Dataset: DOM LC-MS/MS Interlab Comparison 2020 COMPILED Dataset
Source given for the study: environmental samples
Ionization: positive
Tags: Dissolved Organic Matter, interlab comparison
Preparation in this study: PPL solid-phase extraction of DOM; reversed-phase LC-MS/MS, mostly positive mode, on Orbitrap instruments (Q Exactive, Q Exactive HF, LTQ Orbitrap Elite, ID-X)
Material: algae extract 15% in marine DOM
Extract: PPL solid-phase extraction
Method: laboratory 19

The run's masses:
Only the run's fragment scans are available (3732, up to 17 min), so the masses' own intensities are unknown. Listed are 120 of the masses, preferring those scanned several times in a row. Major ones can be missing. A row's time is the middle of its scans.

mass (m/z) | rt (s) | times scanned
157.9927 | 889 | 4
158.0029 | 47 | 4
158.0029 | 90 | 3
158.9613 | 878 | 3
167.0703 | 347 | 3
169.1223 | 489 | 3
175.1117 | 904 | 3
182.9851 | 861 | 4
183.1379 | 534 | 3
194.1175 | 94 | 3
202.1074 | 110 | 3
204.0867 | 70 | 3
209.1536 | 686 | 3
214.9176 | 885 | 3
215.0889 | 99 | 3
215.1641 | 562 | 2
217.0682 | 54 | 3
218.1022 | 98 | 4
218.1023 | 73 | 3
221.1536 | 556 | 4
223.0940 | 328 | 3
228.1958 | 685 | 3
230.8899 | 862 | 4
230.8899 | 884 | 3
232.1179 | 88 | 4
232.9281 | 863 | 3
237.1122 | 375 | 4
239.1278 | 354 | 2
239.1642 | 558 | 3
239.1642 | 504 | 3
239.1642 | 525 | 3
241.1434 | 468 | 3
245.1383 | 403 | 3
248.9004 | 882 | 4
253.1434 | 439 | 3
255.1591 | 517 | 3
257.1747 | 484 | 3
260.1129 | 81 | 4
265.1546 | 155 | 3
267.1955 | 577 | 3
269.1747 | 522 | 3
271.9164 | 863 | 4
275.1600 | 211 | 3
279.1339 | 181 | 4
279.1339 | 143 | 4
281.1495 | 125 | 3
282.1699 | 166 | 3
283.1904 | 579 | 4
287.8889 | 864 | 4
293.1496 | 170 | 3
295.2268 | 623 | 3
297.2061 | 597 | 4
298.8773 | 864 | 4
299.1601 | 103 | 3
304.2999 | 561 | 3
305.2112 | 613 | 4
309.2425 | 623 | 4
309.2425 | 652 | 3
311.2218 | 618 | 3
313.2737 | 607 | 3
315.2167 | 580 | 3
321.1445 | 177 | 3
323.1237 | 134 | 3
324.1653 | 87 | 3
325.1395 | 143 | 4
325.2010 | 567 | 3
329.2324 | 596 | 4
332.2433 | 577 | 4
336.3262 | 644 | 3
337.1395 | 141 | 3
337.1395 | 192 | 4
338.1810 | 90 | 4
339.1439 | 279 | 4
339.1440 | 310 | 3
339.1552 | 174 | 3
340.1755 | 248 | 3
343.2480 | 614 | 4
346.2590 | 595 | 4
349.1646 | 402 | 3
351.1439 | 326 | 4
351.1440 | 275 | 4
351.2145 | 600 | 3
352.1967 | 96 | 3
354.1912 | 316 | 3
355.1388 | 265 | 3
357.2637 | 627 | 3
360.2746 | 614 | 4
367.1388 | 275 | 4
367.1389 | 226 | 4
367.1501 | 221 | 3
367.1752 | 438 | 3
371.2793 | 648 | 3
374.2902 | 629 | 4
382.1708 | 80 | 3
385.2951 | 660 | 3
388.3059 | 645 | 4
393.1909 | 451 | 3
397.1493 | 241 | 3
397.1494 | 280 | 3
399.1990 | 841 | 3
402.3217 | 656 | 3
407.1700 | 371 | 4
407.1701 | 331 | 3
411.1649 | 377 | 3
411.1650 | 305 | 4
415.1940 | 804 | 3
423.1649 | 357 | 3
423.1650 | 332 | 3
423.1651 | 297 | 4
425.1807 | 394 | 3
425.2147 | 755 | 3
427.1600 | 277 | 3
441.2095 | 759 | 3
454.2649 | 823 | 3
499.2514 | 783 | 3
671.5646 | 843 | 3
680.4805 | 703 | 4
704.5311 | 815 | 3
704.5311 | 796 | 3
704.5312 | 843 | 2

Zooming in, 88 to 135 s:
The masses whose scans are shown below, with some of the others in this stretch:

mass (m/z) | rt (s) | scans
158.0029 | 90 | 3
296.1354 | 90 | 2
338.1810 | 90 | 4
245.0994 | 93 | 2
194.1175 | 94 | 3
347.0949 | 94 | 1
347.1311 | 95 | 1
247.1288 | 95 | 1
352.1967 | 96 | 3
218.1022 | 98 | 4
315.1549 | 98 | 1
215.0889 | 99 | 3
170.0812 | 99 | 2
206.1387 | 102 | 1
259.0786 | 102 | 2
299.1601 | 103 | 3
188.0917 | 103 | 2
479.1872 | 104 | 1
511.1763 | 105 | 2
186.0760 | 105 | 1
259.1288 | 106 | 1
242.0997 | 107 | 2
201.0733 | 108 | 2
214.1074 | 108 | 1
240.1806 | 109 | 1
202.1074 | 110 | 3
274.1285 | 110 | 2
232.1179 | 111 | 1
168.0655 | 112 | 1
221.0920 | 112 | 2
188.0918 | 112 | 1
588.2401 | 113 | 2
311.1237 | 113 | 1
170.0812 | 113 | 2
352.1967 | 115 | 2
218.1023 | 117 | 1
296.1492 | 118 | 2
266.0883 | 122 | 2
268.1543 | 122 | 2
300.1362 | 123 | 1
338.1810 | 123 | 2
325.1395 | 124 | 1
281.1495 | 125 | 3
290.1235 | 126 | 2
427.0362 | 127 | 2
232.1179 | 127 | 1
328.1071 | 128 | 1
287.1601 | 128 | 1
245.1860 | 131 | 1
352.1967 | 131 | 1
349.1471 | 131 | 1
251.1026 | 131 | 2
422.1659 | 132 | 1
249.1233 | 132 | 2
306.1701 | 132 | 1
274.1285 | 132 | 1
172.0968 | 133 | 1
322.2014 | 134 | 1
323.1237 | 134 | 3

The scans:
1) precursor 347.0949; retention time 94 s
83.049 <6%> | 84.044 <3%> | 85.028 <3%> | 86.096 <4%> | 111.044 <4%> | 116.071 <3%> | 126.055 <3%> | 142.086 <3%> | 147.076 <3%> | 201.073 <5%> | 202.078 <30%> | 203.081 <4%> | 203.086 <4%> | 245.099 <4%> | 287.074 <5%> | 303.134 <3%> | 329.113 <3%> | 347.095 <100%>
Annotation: Precursor loses C2H4O2 to 287.074. By mass alone: 147.076 C5H11N2O3+, 126.055 C6H8NO2+, 111.044 C6H7O2+, 86.096 C5H12N+, 83.049 C5H7O+. Ranked ion formulas (unconfirmed): C17H17FN2O3P+, score 0.29.

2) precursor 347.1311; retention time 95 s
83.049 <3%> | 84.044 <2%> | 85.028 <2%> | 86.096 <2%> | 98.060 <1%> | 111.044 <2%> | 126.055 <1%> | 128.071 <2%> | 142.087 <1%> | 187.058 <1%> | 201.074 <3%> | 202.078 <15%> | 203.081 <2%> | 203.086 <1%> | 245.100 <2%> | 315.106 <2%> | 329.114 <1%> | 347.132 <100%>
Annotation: Precursor loses CH4O to 315.106, C6H10O4 to 201.074. By mass alone: 128.071 C6H10NO2+, 86.096 C5H12N+, 85.028 C4H5O2+, 84.044 C4H6NO+, 83.049 C5H7O+.

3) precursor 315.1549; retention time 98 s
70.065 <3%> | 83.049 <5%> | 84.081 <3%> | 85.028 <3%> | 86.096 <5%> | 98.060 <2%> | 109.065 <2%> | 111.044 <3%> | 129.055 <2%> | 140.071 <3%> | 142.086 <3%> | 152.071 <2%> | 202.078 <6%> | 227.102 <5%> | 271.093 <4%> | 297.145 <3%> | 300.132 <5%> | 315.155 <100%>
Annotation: Precursor loses H2O to 297.145. Ion formula probably C14H23N2O6+. Another ion of the same compound would help confirm this. Confidence 0.89.

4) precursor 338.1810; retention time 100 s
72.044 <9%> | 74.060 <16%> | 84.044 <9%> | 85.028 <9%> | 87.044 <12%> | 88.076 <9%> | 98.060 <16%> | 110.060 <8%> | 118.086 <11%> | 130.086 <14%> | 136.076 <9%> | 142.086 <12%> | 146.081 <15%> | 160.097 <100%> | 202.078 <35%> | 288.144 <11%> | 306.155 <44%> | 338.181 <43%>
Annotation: Assigned ions: 306.155 C13H24NO7+, 160.097 C7H14NO3+, 98.060 C5H8NO+, 74.060 C3H8NO+. C14H28NO8+; most likely C14H27NO8 as [M+H]+. No structure assigned. Confidence 0.95. Class: Organooxygen compounds.

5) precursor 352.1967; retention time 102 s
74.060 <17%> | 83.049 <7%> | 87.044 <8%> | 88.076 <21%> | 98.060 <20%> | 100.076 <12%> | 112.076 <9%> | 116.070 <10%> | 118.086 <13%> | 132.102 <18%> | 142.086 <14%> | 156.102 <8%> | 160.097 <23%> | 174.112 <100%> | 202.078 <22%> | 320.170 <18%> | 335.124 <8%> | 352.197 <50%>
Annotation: Assigned product ions: 174.112 C8H16NO3+, 160.097 C7H14NO3+, 88.076 C4H10NO+. C15H30NO8+; most likely C15H29NO8 as [M+H]+. No structure assigned. Confidence 0.96. Class: Organooxygen compounds.

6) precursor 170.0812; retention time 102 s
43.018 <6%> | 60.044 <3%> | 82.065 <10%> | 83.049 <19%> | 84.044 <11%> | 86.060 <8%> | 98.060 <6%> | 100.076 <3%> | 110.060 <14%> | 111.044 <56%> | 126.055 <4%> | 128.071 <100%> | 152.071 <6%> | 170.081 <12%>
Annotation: Assigned ions: 128.071 C6H10NO2+, 111.044 C6H7O2+, 83.049 C5H7O+. The ion is C8H12NO3+. Confidence 1.00.

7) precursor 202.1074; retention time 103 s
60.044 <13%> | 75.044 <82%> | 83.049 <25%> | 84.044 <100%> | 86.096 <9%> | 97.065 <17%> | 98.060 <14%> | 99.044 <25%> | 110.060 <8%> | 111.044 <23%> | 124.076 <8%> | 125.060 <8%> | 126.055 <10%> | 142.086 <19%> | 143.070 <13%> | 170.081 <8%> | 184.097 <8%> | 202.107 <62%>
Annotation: Fragment formulas: 142.086 C7H12NO2+, 111.044 C6H7O2+, 99.044 C5H7O2+, 84.044 C4H6NO+, 83.049 C5H7O+, 75.044 C3H7O2+. The ion is C9H16NO4+. Confidence 1.00.

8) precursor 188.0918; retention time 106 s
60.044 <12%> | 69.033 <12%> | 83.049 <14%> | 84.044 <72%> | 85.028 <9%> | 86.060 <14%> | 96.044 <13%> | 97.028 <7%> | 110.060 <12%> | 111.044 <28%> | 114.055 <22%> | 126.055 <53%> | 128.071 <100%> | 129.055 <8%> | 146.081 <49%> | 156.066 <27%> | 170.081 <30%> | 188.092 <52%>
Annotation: The ion is C8H14NO4+. Confidence 1.00. Class: Organooxygen compounds.

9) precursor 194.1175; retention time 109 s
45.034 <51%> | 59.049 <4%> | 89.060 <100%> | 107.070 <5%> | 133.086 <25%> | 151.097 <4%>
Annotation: Assigned ions: 59.049 C3H7O+, 45.034 C2H5O+. The ion is C11H16NO2+. Confidence 0.92.

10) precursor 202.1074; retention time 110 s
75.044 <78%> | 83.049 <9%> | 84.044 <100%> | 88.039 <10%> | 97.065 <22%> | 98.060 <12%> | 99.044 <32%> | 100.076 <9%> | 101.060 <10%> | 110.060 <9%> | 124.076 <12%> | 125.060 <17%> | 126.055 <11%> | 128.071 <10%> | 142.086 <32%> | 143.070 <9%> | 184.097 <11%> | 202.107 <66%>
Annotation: Fragments: 84.044 C4H6NO+, 75.044 C3H7O2+. The ion is C9H16NO4+. Confidence 1.00.

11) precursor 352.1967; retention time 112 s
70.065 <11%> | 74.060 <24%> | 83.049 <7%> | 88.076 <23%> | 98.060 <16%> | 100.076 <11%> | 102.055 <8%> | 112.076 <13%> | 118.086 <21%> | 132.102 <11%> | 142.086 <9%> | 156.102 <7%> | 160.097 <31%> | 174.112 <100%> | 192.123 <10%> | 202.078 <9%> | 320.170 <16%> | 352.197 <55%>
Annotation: Fragment formulas: 320.170 C14H26NO7+, 174.112 C8H16NO3+, 160.097 C7H14NO3+, 118.086 C5H12NO2+, 88.076 C4H10NO+, 74.060 C3H8NO+. C15H30NO8+; most likely C15H29NO8 as [M+H]+. No structure assigned. Confidence 0.95. Class: Organooxygen compounds.

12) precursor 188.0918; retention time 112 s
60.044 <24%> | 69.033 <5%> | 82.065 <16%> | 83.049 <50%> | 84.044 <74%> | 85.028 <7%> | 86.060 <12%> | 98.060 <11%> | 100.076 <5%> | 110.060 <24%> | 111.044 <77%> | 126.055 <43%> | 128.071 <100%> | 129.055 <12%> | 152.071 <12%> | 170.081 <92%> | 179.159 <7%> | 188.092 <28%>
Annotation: Fragments: 170.081 C8H12NO3+, 128.071 C6H10NO2+. The ion is C8H14NO4+. Confidence 1.00. Class: Organooxygen compounds. May be an in-source fragment.

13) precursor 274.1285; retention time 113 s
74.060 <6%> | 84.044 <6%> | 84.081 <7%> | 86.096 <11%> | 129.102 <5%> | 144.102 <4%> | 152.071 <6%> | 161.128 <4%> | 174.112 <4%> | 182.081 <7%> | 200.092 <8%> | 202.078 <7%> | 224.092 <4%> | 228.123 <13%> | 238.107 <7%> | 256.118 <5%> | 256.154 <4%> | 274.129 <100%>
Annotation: Assigned ions: 228.123 C11H18NO4+, 200.092 C9H14NO4+, 86.096 C5H12N+. C12H20NO6+; most likely C12H19NO6 as [M+H]+. No structure assigned. Confidence 0.86.

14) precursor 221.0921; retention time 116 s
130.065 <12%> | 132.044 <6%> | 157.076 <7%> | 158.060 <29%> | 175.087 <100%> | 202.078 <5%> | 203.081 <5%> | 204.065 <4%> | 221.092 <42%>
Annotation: Assigned product ions: 175.087 C10H11N2O+, 158.060 C10H8NO+. C11H13N2O3+; most likely C11H12N2O3 as [M+H]+. No structure assigned. Confidence 0.96. Class: Indoles and derivatives.
Possible structures for C11H12N2O3 [M+H]+ (probability):
- 0.52 Oxindolylalanine, NC(CC1C(=O)Nc2ccccc21)C(=O)O
- 0.04 O=C(O)C1CC2c3ccccc3NOC2N1
- 0.04 2-(3-amino-2-oxo-3,4-dihydro-1H-quinolin-4-yl)acetic acid, NC1C(=O)Nc2ccccc2C1CC(=O)O
- 0.03 O=C(O)C1CC2(O)c3ccccc3NC2N1
- 0.37 none of these

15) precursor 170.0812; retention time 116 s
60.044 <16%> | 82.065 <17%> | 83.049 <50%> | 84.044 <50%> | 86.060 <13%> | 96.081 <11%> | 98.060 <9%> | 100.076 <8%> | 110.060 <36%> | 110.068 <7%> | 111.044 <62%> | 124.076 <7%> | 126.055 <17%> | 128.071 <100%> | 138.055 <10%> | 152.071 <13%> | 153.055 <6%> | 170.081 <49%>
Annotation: Assigned ions: 128.071 C6H10NO2+, 111.044 C6H7O2+. The ion is C8H12NO3+. May be an in-source fragment. Confidence 1.00.

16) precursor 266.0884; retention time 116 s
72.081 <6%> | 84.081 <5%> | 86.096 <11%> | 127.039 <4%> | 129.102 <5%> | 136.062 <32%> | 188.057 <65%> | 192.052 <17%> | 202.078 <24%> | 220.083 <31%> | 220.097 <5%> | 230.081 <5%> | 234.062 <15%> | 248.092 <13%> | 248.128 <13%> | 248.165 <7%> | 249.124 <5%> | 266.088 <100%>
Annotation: Peaks explained: 220.083 C9H10N5O2+, 192.052 C7H6N5O2+, 188.057 C8H6N5O+, 136.062 C5H6N5+. C10H12N5O4+; most likely C10H11N5O4 as [M+H]+. No structure assigned. Confidence 0.93. Class: Carboxylic acids and derivatives.
Possible structures for C10H11N5O4 [M+H]+ (probability):
- 0.10 COC(=O)CC(Nc1ncnc2nc[nH]c12)C(=O)O (in silico)
- 0.04 2-(7H-purin-6-ylamino)pentanedioic acid, O=C(O)CCC(Nc1ncnc2nc[nH]c12)C(=O)O
- 0.86 none of these

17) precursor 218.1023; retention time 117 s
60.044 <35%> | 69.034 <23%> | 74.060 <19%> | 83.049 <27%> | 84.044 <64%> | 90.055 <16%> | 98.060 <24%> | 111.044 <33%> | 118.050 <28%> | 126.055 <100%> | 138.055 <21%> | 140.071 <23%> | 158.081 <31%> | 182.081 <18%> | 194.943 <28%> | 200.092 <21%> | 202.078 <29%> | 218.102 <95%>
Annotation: Assigned ions: 158.081 C7H12NO3+, 126.055 C6H8NO2+, 118.050 C4H8NO3+, 111.044 C6H7O2+, 84.044 C4H6NO+, 60.044 C2H6NO+. The ion is C9H16NO5+. Confidence 1.00.

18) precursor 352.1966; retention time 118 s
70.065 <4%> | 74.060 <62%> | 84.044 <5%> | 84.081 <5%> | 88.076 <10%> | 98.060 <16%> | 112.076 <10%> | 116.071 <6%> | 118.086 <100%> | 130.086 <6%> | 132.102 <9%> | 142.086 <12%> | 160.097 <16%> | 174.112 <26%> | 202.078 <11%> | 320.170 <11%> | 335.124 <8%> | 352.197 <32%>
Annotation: Assigned ions: 174.112 C8H16NO3+, 118.086 C5H12NO2+, 98.060 C5H8NO+, 74.060 C3H8NO+. C15H30NO8+; most likely C15H29NO8 as [M+H]+. No structure assigned. Confidence 0.96.

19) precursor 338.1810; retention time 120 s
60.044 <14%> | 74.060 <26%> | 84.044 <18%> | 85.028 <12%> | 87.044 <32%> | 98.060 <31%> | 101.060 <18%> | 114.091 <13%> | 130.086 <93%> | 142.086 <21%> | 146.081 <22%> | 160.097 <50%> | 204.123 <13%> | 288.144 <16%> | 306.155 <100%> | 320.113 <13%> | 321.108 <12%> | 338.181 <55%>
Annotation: Peaks explained: 306.155 C13H24NO7+, 160.097 C7H14NO3+, 130.086 C6H12NO2+. C14H28NO8+; most likely C14H27NO8 as [M+H]+. No structure assigned. Confidence 0.96. Class: Organooxygen compounds.

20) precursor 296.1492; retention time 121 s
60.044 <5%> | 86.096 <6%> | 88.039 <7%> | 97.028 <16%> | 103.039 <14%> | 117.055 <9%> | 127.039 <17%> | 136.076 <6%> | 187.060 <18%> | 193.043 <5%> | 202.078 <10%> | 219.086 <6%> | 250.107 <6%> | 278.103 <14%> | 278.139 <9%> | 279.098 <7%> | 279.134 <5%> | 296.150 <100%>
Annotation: Assigned product ions: 187.060 C8H11O5+, 127.039 C6H7O3+, 103.039 C4H7O3+, 97.028 C5H5O2+. The ion is C15H22NO5+. Confidence 0.96.

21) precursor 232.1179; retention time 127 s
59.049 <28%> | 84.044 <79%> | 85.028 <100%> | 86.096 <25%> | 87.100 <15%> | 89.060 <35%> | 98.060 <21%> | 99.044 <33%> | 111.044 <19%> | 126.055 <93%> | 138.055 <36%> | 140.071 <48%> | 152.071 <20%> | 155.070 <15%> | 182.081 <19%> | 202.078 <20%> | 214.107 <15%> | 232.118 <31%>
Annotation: Fragment formulas: 126.055 C6H8NO2+, 85.028 C4H5O2+. The ion is C10H18NO5+. Confidence 0.99.

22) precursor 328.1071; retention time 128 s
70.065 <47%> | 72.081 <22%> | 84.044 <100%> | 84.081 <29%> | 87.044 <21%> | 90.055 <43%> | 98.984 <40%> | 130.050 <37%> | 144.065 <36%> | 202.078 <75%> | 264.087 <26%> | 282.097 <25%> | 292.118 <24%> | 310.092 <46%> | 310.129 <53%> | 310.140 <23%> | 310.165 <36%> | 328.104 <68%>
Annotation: By mass alone: 144.065 C6H10NO3+, 130.050 C5H8NO3+, 90.055 C3H8NO2+, 84.044 C4H6NO+, 70.065 C4H8N+. Often a marker: 84.044 (glutamate or glutamine fragment), 70.065 (proline immonium); isomers are possible.

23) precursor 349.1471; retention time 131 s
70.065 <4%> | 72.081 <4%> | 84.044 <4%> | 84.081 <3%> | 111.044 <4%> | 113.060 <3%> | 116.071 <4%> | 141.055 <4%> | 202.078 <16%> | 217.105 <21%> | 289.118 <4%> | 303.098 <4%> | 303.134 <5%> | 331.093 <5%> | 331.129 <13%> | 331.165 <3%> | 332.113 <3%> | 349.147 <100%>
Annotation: Precursor loses C5H8O4 to 217.105. By mass alone: 141.055 C7H9O3+, 116.071 C5H10NO2+, 84.044 C4H6NO+, 72.081 C4H10N+, 70.065 C4H8N+. Often a marker: 84.044 (glutamate or glutamine fragment), 70.065 (proline immonium); isomers are possible.

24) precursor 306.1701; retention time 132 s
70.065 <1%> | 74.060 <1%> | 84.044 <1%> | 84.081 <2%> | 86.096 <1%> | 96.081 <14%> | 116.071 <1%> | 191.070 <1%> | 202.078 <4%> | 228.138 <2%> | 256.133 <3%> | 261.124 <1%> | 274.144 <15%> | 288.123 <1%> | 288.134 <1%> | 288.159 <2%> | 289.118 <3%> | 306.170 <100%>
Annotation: Assigned ions: 274.144 C16H20NO3+, 256.133 C16H18NO2+, 96.081 C6H10N+. C17H24NO4+; most likely C17H23NO4 as [M+H]+. No structure assigned. Confidence 0.76.
Possible structures for C17H23NO4 [M+H]+ (probability):
- 0.18 COC1CC=C2CCN3CCCC4(O)COC(=O)C=C4C23C1
- 0.82 none of these

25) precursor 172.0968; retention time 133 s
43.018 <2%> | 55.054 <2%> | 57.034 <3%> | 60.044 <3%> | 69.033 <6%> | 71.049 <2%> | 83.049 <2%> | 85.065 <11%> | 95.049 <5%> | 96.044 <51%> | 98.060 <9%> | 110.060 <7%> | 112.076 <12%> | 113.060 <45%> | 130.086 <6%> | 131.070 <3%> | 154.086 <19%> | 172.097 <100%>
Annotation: Assigned ions: 154.086 C8H12NO2+, 113.060 C6H9O2+, 112.076 C6H10NO+, 96.044 C5H6NO+. The ion is C8H14NO3+. Confidence 0.99.

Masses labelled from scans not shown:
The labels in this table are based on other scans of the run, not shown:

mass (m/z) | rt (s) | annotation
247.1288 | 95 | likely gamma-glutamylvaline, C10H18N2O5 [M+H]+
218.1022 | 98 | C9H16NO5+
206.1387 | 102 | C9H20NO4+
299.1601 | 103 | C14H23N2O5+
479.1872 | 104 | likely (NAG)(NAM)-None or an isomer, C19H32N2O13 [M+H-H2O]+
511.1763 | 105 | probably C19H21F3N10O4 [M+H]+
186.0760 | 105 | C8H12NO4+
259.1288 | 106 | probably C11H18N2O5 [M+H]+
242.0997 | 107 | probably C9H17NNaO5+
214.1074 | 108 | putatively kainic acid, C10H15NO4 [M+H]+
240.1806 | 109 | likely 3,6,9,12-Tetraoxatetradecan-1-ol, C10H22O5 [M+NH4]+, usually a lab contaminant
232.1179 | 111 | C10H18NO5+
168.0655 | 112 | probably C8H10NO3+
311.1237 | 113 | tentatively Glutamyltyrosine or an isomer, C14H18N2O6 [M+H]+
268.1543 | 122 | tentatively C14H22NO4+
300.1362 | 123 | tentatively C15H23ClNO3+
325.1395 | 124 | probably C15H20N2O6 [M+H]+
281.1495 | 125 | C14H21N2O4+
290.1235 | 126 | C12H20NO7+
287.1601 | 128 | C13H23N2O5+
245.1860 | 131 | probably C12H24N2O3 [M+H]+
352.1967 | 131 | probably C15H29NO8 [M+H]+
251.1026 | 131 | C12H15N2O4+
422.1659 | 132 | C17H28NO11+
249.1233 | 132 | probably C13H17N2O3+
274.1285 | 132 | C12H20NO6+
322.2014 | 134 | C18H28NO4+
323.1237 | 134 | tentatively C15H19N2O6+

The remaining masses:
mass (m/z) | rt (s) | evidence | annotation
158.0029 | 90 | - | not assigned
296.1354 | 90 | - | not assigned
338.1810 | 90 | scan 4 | probably C14H27NO8 [M+H]+
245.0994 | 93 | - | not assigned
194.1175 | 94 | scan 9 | C11H16NO2+
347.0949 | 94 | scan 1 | not assigned
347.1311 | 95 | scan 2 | not assigned
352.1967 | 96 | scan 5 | probably C15H29NO8 [M+H]+
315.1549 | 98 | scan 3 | tentatively C14H23N2O6+
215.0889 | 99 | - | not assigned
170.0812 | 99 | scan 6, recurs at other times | C8H12NO3+ (perhaps background, or a peak's tail)
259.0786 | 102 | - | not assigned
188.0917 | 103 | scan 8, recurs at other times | C8H14NO4+ (perhaps background, or a peak's tail)
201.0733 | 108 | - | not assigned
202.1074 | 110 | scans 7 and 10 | C9H16NO4+
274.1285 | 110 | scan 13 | probably C12H19NO6 [M+H]+
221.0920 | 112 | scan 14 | probably C11H12N2O3 [M+H]+
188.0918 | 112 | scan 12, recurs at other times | C8H14NO4+ (perhaps background, or a peak's tail)
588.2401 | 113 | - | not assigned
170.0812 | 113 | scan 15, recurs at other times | C8H12NO3+ (perhaps background, or a peak's tail)
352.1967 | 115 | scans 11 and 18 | probably C15H29NO8 [M+H]+
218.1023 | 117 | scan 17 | C9H16NO5+
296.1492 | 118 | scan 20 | C15H22NO5+
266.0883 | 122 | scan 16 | probably C10H11N5O4 [M+H]+
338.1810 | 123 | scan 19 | probably C14H27NO8 [M+H]+
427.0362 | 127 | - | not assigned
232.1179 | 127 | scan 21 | C10H18NO5+
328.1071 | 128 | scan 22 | not assigned
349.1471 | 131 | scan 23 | not assigned
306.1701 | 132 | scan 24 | probably C17H23NO4 [M+H]+
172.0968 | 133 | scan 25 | C8H14NO3+